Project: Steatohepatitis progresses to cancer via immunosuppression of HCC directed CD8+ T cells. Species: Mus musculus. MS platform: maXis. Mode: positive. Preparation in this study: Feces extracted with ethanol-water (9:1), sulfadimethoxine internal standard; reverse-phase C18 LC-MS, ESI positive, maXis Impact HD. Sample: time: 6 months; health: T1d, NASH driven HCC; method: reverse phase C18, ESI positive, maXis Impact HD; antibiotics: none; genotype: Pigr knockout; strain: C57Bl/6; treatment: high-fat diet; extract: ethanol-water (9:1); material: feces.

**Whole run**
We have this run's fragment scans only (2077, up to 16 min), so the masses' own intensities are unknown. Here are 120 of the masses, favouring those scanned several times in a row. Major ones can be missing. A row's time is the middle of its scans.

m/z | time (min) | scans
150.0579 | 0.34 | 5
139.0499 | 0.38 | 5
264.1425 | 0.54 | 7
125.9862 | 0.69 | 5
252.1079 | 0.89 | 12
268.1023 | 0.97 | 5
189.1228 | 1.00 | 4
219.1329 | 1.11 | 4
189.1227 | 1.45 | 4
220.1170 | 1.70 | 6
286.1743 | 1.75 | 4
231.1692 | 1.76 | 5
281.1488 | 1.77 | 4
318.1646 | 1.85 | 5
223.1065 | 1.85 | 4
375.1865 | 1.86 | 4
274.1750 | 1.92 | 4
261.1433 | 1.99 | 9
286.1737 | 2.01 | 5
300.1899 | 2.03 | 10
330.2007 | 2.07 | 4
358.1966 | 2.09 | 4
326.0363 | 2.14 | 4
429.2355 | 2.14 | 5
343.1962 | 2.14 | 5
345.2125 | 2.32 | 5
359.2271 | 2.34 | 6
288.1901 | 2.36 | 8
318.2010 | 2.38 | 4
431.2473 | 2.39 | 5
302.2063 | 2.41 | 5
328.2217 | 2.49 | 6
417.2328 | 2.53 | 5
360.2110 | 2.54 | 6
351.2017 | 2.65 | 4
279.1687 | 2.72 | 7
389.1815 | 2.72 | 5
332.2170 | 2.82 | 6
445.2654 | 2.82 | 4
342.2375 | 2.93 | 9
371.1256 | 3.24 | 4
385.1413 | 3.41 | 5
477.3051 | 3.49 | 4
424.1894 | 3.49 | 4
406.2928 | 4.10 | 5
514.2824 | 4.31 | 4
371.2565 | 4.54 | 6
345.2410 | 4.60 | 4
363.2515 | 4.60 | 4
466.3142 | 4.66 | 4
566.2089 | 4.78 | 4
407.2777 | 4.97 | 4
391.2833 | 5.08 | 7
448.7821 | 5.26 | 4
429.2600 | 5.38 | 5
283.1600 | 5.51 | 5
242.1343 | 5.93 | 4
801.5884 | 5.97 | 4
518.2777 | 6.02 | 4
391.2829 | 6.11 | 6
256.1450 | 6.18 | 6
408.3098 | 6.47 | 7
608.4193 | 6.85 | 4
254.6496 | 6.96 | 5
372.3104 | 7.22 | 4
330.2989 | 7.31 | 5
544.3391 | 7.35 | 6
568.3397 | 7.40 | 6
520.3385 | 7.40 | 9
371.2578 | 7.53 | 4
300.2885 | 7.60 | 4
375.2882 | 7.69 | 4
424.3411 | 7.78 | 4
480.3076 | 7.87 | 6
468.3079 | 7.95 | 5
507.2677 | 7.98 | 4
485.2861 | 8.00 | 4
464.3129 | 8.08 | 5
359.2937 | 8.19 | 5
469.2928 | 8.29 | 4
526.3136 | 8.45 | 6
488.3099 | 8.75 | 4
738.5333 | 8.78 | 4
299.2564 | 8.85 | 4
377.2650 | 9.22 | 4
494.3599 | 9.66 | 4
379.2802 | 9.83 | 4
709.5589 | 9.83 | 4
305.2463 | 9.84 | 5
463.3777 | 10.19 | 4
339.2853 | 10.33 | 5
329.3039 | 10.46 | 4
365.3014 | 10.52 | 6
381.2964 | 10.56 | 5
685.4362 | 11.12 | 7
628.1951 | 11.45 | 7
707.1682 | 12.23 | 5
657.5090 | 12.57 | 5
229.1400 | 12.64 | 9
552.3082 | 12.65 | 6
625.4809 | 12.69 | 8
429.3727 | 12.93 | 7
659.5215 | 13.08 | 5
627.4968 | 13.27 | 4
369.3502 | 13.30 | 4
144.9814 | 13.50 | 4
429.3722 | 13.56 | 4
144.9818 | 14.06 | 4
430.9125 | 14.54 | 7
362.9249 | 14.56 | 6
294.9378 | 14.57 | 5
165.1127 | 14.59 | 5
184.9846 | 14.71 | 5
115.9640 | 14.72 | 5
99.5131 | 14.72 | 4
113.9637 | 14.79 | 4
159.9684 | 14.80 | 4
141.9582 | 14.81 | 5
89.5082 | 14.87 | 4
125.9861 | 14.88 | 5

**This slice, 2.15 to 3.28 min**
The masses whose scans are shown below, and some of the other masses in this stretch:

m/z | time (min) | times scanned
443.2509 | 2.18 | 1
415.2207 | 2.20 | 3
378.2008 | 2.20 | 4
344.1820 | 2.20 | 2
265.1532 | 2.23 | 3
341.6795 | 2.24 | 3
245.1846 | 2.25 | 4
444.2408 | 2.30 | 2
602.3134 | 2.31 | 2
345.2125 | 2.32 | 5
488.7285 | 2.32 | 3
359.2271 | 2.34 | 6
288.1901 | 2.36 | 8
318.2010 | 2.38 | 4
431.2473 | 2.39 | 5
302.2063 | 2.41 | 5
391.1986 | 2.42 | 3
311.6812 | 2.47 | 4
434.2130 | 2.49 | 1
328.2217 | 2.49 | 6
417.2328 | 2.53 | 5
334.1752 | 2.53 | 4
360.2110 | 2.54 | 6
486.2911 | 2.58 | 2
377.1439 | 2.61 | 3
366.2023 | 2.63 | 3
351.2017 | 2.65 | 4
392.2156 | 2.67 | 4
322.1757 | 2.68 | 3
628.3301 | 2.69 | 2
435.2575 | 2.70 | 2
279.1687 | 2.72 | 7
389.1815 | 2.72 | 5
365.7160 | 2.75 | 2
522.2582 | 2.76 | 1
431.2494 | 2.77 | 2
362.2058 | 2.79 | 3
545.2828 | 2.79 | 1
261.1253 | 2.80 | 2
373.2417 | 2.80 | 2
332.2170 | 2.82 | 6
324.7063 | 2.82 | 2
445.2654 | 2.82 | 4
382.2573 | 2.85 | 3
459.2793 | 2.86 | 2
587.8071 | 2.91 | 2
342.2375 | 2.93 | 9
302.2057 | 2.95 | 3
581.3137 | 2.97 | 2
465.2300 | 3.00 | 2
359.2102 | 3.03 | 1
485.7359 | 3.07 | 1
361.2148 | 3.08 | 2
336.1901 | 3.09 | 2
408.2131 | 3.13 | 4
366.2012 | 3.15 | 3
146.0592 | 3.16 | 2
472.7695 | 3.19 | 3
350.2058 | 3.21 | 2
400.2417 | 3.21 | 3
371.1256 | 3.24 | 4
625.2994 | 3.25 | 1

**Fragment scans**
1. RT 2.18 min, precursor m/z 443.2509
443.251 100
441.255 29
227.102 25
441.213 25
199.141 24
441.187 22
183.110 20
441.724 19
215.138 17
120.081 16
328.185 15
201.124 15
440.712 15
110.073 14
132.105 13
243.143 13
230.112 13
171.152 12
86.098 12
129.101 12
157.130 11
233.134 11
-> Best ion formula, uncertain: C20H35N4O7+. This scan alone may not settle the call.

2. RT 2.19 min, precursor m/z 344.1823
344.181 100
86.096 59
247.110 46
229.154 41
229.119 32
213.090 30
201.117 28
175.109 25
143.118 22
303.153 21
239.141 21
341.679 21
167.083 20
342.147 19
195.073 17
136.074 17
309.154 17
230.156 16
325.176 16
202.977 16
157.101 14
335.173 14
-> Best ion formula, uncertain: C15H26N3O6+. This scan alone may not settle the call.
Peaks: 344.181 precursor; 303.153 C13H23N2O6+; 229.154 C11H21N2O3+; 229.119 C10H17N2O4+; 213.090 C14H13O2+; 157.101 C12H13+; 143.118 C7H15N2O+; 86.096 C5H12N+

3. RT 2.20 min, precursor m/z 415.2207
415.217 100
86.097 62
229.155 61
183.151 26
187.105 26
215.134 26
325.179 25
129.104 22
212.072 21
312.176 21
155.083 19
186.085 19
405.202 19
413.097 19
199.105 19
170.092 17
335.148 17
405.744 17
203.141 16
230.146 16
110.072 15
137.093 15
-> Best ion formula, uncertain: C18H31N4O7+. This scan alone may not settle the call.

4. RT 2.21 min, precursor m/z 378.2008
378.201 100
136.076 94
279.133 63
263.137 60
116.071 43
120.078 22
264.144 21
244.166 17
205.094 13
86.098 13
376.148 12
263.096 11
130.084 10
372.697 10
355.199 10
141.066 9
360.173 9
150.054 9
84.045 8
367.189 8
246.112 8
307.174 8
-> Best ion formula, uncertain: C19H28N3O5+.
Chance of each structure for C19H27N3O5 [M+H]+: 38% Val-Tyr-Pro, CC(C)C(N)C(=O)NC(Cc1ccc(O)cc1)C(=O)N1CCCC1C(=O)O; 8% Tyr-Val-Pro, CC(C)C(NC(=O)C(N)Cc1ccc(O)cc1)C(=O)N1CCCC1C(=O)O; 54% none of these
Peaks: 378.201 precursor; 279.133 C14H19N2O4+; 263.137 C14H19N2O3+; 246.112 C14H16NO3+; 150.054 C8H8NO2+; 141.066 C6H9N2O2+; 136.076 C8H10NO+; 116.071 C5H10NO2+; 84.045 C4H6NO+

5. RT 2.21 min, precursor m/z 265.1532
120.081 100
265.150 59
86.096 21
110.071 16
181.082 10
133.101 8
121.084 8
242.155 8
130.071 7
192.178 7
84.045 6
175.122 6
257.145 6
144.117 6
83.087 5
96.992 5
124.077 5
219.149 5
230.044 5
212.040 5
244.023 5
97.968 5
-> Small ions: 133.101 C10H13+, 120.081 C8H10N+, 86.096 C5H12N+, 84.045 C4H6NO+. Tentative formulas, best first: C14H21N2O3+ 0.34. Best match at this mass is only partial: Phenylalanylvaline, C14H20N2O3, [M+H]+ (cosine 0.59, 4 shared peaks).

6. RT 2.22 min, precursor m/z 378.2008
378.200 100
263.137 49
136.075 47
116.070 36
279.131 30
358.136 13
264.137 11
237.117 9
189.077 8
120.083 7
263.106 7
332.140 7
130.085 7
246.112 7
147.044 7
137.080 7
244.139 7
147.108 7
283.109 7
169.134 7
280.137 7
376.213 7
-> Best ion formula, uncertain: C19H28N3O5+.
Chance of each structure for C19H27N3O5 [M+H]+: 38% Val-Tyr-Pro, CC(C)C(N)C(=O)NC(Cc1ccc(O)cc1)C(=O)N1CCCC1C(=O)O; 6% Tyr-Val-Pro, CC(C)C(NC(=O)C(N)Cc1ccc(O)cc1)C(=O)N1CCCC1C(=O)O; 56% none of these
Peaks: 378.200 precursor; 279.131 C14H19N2O4+; 264.137 C18H18NO+; 263.137 C14H19N2O3+; 263.106 C18H15O2+; 246.112 C14H16NO3+; 169.134 C9H17N2O+; 147.044 C9H7O2+; 136.075 C8H10NO+; 130.085 C6H12NO2+; 116.070 C5H10NO2+

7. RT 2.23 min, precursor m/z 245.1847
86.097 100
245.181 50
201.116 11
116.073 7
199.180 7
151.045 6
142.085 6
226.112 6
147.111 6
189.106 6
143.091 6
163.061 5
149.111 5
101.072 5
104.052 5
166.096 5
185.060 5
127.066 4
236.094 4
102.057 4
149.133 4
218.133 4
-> Tentative formulas, best first: C12H25N2O3+ 0.60. If right, neutral C12H24N2O3, [M+H]+. Under C12H25N2O3+: assigned ions: 199.180 C11H23N2O+, 149.133 C11H17+, 142.085 C7H12NO2+, 101.072 C4H9N2O+, 86.097 C5H12N+.

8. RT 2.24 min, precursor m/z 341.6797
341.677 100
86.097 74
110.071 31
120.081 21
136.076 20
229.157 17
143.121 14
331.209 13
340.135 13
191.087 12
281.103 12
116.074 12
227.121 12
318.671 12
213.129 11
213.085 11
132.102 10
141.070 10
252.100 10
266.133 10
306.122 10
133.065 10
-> Small ions: 141.070 C11H9+, 120.081 C8H10N+, 86.097 C5H12N+.

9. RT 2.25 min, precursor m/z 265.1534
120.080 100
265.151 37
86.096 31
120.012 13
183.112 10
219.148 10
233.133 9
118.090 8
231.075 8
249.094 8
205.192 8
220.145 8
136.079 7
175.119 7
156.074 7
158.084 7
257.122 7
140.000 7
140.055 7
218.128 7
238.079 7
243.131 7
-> Likely formula C14H20N2O3 ([M+H]+, ion C14H21N2O3+).
Chance of each structure for C14H20N2O3 [M+H]+: 14% Phenylalanylvaline, CC(C)C(NC(=O)C(N)Cc1ccccc1)C(=O)O; 86% none of these
Peaks: 265.151 precursor; 219.148 C13H19N2O+; 183.112 C9H15N2O2+; 120.080 C8H10N+; 86.096 C5H12N+

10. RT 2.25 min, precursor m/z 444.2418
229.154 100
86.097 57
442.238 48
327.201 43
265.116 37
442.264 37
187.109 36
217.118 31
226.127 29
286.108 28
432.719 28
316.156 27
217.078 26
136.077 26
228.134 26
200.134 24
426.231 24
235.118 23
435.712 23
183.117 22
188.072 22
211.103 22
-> Neutral losses: H2O to 426.231. Small ions: 86.097 C5H12N+.

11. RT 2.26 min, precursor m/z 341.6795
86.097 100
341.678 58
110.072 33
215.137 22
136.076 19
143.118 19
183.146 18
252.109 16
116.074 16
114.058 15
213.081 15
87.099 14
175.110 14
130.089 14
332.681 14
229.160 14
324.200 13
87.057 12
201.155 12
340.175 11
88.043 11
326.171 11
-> Small ions: 86.097 C5H12N+.

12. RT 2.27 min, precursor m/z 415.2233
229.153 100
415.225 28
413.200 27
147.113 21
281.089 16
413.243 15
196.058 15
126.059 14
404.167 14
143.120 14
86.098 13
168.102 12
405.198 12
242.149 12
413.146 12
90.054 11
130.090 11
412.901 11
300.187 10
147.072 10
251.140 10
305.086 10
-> Best ion formula, uncertain: C23H31N2O5+. This scan alone may not settle the call.

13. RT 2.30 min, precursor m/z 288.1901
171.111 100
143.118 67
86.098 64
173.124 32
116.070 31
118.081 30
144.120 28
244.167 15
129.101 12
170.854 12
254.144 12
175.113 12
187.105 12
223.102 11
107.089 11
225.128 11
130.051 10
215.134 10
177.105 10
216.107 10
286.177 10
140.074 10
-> Best ion formula, uncertain: C13H26N3O4+. This scan alone may not settle the call.

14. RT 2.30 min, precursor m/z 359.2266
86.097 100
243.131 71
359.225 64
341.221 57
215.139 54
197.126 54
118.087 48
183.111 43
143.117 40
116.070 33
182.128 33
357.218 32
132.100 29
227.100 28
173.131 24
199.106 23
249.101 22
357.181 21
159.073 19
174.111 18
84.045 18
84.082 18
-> Likely formula C16H30N4O5 ([M+H]+, ion C16H31N4O5+).
Peaks: 359.225 precursor; 243.131 C11H19N2O4+; 227.100 C10H15N2O4+; 215.139 C10H19N2O3+; 199.106 C9H15N2O3+; 197.126 C10H17N2O2+; 182.128 C9H16N3O+; 173.131 C13H17+; 143.117 C7H15N2O+; 118.087 C5H12NO2+; 116.070 C5H10NO2+; 86.097 C5H12N+; 84.045 C4H6NO+

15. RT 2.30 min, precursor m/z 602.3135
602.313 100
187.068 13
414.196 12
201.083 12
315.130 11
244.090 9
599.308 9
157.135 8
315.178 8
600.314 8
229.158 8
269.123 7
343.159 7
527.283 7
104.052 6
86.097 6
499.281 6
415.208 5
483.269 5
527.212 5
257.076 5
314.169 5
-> Best ion formula, uncertain: C25H44N7O10+. This scan alone may not settle the call.
Peaks: 602.313 precursor; 527.283 C23H39N6O8+; 229.158 C16H21O+; 86.097 C5H12N+

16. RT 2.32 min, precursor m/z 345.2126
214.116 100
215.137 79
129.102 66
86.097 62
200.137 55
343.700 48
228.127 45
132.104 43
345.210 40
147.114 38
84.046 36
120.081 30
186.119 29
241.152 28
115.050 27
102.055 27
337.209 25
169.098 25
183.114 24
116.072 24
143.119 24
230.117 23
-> Likely formula C15H28N4O5 ([M+H]+, ion C15H29N4O5+). This scan alone may not settle the call.
Chance of each structure for C15H28N4O5 [M+H]+: 6% Asn-Val-Ile, CCC(C)C(NC(=O)C(NC(=O)C(N)CC(N)=O)C(C)C)C(=O)O; 4% Val-Asn-Leu, CC(C)CC(NC(=O)C(CC(N)=O)NC(=O)C(N)C(C)C)C(=O)O; 3% Asn-Val-Leu, CC(C)CC(NC(=O)C(NC(=O)C(N)CC(N)=O)C(C)C)C(=O)O; 87% none of these
Peaks: 345.210 precursor; 241.152 C12H21N2O3+; 230.117 C14H16NO2+; 215.137 C10H19N2O3+; 214.116 C9H16N3O3+; 183.114 C9H15N2O2+; 169.098 C8H13N2O2+; 147.114 C6H15N2O2+; 129.102 C6H13N2O+; 120.081 C8H10N+; 115.050 C4H7N2O2+; 102.055 C4H8NO2+; 86.097 C5H12N+

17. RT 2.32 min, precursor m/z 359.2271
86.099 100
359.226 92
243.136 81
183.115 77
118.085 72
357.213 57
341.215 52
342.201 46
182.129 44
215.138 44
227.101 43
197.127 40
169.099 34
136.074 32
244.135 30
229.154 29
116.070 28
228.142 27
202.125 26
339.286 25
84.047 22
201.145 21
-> Likely formula C16H30N4O5 ([M+H]+, ion C16H31N4O5+). This scan alone may not settle the call.
Peaks: 359.226 precursor; 342.201 C16H28N3O5+; 341.215 C16H29N4O4+; 229.154 C11H21N2O3+; 227.101 C10H15N2O4+; 215.138 C10H19N2O3+; 197.127 C10H17N2O2+; 182.129 C9H16N3O+; 116.070 C5H10NO2+

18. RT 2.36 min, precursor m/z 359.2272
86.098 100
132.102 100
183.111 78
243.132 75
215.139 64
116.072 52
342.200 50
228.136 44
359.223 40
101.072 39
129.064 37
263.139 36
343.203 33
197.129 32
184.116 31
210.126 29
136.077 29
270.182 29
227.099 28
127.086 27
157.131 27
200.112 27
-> Best ion formula, uncertain: C16H31N4O5+.
Chance of each structure for C16H30N4O5 [M+H]+: 6% Val-Gln-Leu, CC(C)CC(NC(=O)C(CCC(N)=O)NC(=O)C(N)C(C)C)C(=O)O; 5% Val-Gln-Ile, CCC(C)C(NC(=O)C(CCC(N)=O)NC(=O)C(N)C(C)C)C(=O)O; 89% none of these
Peaks: 342.200 C16H28N3O5+; 263.139 C14H19N2O3+; 243.132 C11H19N2O4+; 215.139 C10H19N2O3+; 210.126 C15H16N+; 197.129 C10H17N2O2+; 183.111 C9H15N2O2+; 132.102 C6H14NO2+; 127.086 C6H11N2O+; 116.072 C5H10NO2+; 86.098 C5H12N+

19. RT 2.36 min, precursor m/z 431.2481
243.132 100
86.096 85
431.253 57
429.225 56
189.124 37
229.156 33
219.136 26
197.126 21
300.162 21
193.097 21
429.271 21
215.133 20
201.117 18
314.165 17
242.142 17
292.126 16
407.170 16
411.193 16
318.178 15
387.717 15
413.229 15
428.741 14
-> Likely formula C19H34N4O7 ([M+H]+, ion C19H35N4O7+). This scan alone may not settle the call.
Peaks: 431.253 precursor; 243.132 C11H19N2O4+; 193.097 C10H13N2O2+; 189.124 C8H17N2O3+; 86.096 C5H12N+

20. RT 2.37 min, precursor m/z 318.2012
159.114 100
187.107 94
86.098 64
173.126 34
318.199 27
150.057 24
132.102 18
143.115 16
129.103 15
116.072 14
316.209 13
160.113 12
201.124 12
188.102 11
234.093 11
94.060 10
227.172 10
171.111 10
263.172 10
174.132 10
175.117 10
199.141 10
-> Likely formula C14H27N3O5 ([M+H]+, ion C14H28N3O5+). Likely class: Carboxylic acids and derivatives.
Chance of each structure for C14H27N3O5 [M+H]+: 12% Ser-Val-Ile, CCC(C)C(NC(=O)C(NC(=O)C(N)CO)C(C)C)C(=O)O; 6% Ser-Val-Leu, CC(C)CC(NC(=O)C(NC(=O)C(N)CO)C(C)C)C(=O)O; 82% none of these
Peaks: 318.199 precursor; 201.124 C9H17N2O3+; 188.102 C7H14N3O3+; 187.107 C8H15N2O3+; 173.126 C8H17N2O2+; 171.111 C8H15N2O2+; 160.113 C11H14N+; 132.102 C6H14NO2+; 129.103 C6H13N2O+; 86.098 C5H12N+

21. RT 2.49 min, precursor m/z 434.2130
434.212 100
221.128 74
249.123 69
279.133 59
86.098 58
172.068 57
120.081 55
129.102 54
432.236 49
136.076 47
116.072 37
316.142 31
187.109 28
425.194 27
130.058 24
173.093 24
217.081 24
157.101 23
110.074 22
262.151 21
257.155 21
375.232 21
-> Small ions: 157.101 C12H13+, 136.076 C8H10NO+, 120.081 C8H10N+.

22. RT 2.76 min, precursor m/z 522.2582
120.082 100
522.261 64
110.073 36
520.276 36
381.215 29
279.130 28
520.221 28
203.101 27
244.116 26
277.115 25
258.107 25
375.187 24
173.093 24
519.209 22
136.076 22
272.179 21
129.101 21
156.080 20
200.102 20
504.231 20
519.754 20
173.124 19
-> Small ions: 120.082 C8H10N+.

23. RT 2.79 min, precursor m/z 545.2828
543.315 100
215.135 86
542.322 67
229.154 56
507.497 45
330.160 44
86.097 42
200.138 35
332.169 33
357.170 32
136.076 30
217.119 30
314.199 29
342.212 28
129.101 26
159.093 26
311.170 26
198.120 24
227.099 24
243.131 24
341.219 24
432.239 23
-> Small ions: 86.097 C5H12N+.

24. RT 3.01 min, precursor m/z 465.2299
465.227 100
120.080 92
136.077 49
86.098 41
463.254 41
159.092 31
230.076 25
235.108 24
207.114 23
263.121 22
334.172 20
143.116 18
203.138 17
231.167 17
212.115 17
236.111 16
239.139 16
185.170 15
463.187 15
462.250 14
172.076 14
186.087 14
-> Small ions: 120.080 C8H10N+.

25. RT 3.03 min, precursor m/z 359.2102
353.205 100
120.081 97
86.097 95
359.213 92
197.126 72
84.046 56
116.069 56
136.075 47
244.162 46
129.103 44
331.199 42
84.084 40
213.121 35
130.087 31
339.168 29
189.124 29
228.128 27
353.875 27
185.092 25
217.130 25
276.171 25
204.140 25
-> Small ions: 130.087 C6H12NO2+, 120.081 C8H10N+, 116.069 C5H10NO2+, 86.097 C5H12N+.

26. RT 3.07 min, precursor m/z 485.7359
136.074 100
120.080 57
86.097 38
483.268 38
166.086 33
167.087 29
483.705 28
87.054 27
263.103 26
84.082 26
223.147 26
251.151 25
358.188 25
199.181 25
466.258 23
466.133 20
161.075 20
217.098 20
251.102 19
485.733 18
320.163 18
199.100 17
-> Small ions: 120.080 C8H10N+, 87.054 C3H7N2O+, 86.097 C5H12N+.

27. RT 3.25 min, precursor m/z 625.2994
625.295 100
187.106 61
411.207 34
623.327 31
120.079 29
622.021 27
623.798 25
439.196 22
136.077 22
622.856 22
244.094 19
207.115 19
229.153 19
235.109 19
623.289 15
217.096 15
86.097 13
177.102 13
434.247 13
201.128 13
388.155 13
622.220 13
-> Best ion formula, uncertain: C36H41N4O6+. This spectrum alone may not be enough to confirm it.
Chance of each structure for C36H40N4O6 [M+H]+: 10% C=Cc1c(C)c2cc3nc(c(CC(=O)OC)c4nc(cc5[nH]c(cc1[nH]2)c(C)c5CC)C(C)=C4C(=O)O)C(CCC(=O)OC)C3C; 90% none of these
Peaks: 625.295 precursor; 439.196 C23H27N4O5+; 434.247 C31H32NO+; 388.155 C24H22NO4+; 235.109 C12H15N2O3+; 229.153 C11H21N2O3+; 217.096 C12H13N2O2+; 207.115 C16H15+; 201.128 C14H17O+; 187.106 C8H15N2O3+; 177.102 C10H13N2O+; 86.097 C5H12N+

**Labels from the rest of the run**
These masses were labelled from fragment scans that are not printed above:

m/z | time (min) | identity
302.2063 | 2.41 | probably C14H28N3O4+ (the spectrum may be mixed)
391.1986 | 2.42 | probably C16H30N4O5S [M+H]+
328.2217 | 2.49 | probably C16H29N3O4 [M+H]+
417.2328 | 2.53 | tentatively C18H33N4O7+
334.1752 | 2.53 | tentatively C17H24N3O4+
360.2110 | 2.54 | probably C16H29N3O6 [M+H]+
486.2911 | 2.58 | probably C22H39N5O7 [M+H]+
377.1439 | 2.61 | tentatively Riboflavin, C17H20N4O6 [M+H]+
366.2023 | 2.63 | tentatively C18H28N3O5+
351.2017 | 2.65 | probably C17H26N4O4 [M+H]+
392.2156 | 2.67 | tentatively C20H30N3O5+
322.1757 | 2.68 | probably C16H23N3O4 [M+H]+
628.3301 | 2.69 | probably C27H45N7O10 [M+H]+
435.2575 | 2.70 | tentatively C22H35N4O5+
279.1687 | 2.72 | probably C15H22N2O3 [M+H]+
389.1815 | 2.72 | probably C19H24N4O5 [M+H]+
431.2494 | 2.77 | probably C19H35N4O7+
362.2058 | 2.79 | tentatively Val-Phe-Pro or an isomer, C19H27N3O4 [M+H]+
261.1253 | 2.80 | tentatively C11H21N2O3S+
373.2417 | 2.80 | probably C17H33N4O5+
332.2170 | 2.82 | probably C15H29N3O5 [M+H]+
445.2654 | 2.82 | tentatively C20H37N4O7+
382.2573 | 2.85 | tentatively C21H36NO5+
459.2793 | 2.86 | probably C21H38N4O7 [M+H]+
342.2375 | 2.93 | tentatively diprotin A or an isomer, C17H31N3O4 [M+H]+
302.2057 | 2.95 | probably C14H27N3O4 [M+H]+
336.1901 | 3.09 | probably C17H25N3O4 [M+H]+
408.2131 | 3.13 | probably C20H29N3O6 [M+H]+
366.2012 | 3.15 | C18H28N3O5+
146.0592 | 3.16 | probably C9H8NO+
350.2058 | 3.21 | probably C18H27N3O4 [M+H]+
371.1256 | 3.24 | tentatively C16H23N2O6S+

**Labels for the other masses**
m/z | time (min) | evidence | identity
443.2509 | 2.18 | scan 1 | tentatively C20H35N4O7+
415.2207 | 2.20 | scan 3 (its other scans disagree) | tentatively C18H31N4O7+
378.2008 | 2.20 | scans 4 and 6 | tentatively C19H28N3O5+
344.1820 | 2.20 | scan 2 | tentatively C15H26N3O6+
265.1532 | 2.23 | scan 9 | probably C14H20N2O3 [M+H]+
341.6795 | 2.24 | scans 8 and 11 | unknown
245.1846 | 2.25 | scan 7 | unknown
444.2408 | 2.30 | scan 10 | unknown
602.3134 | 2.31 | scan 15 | tentatively C25H44N7O10+
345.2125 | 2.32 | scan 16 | probably C15H28N4O5 [M+H]+
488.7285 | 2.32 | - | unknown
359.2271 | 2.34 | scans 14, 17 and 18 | probably C16H30N4O5 [M+H]+
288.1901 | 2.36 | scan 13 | tentatively C13H26N3O4+
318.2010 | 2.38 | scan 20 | probably C14H27N3O5 [M+H]+
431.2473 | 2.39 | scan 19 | probably C19H34N4O7 [M+H]+
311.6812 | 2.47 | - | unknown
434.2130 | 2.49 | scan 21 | unknown
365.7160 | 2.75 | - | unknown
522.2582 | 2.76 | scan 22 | unknown
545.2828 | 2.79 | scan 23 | unknown
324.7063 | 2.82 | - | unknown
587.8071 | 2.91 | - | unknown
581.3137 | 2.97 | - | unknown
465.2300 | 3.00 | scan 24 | unknown
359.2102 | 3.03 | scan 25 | unknown
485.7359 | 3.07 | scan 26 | unknown
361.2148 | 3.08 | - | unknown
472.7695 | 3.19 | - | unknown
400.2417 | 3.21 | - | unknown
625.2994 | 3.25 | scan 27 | tentatively C36H41N4O6+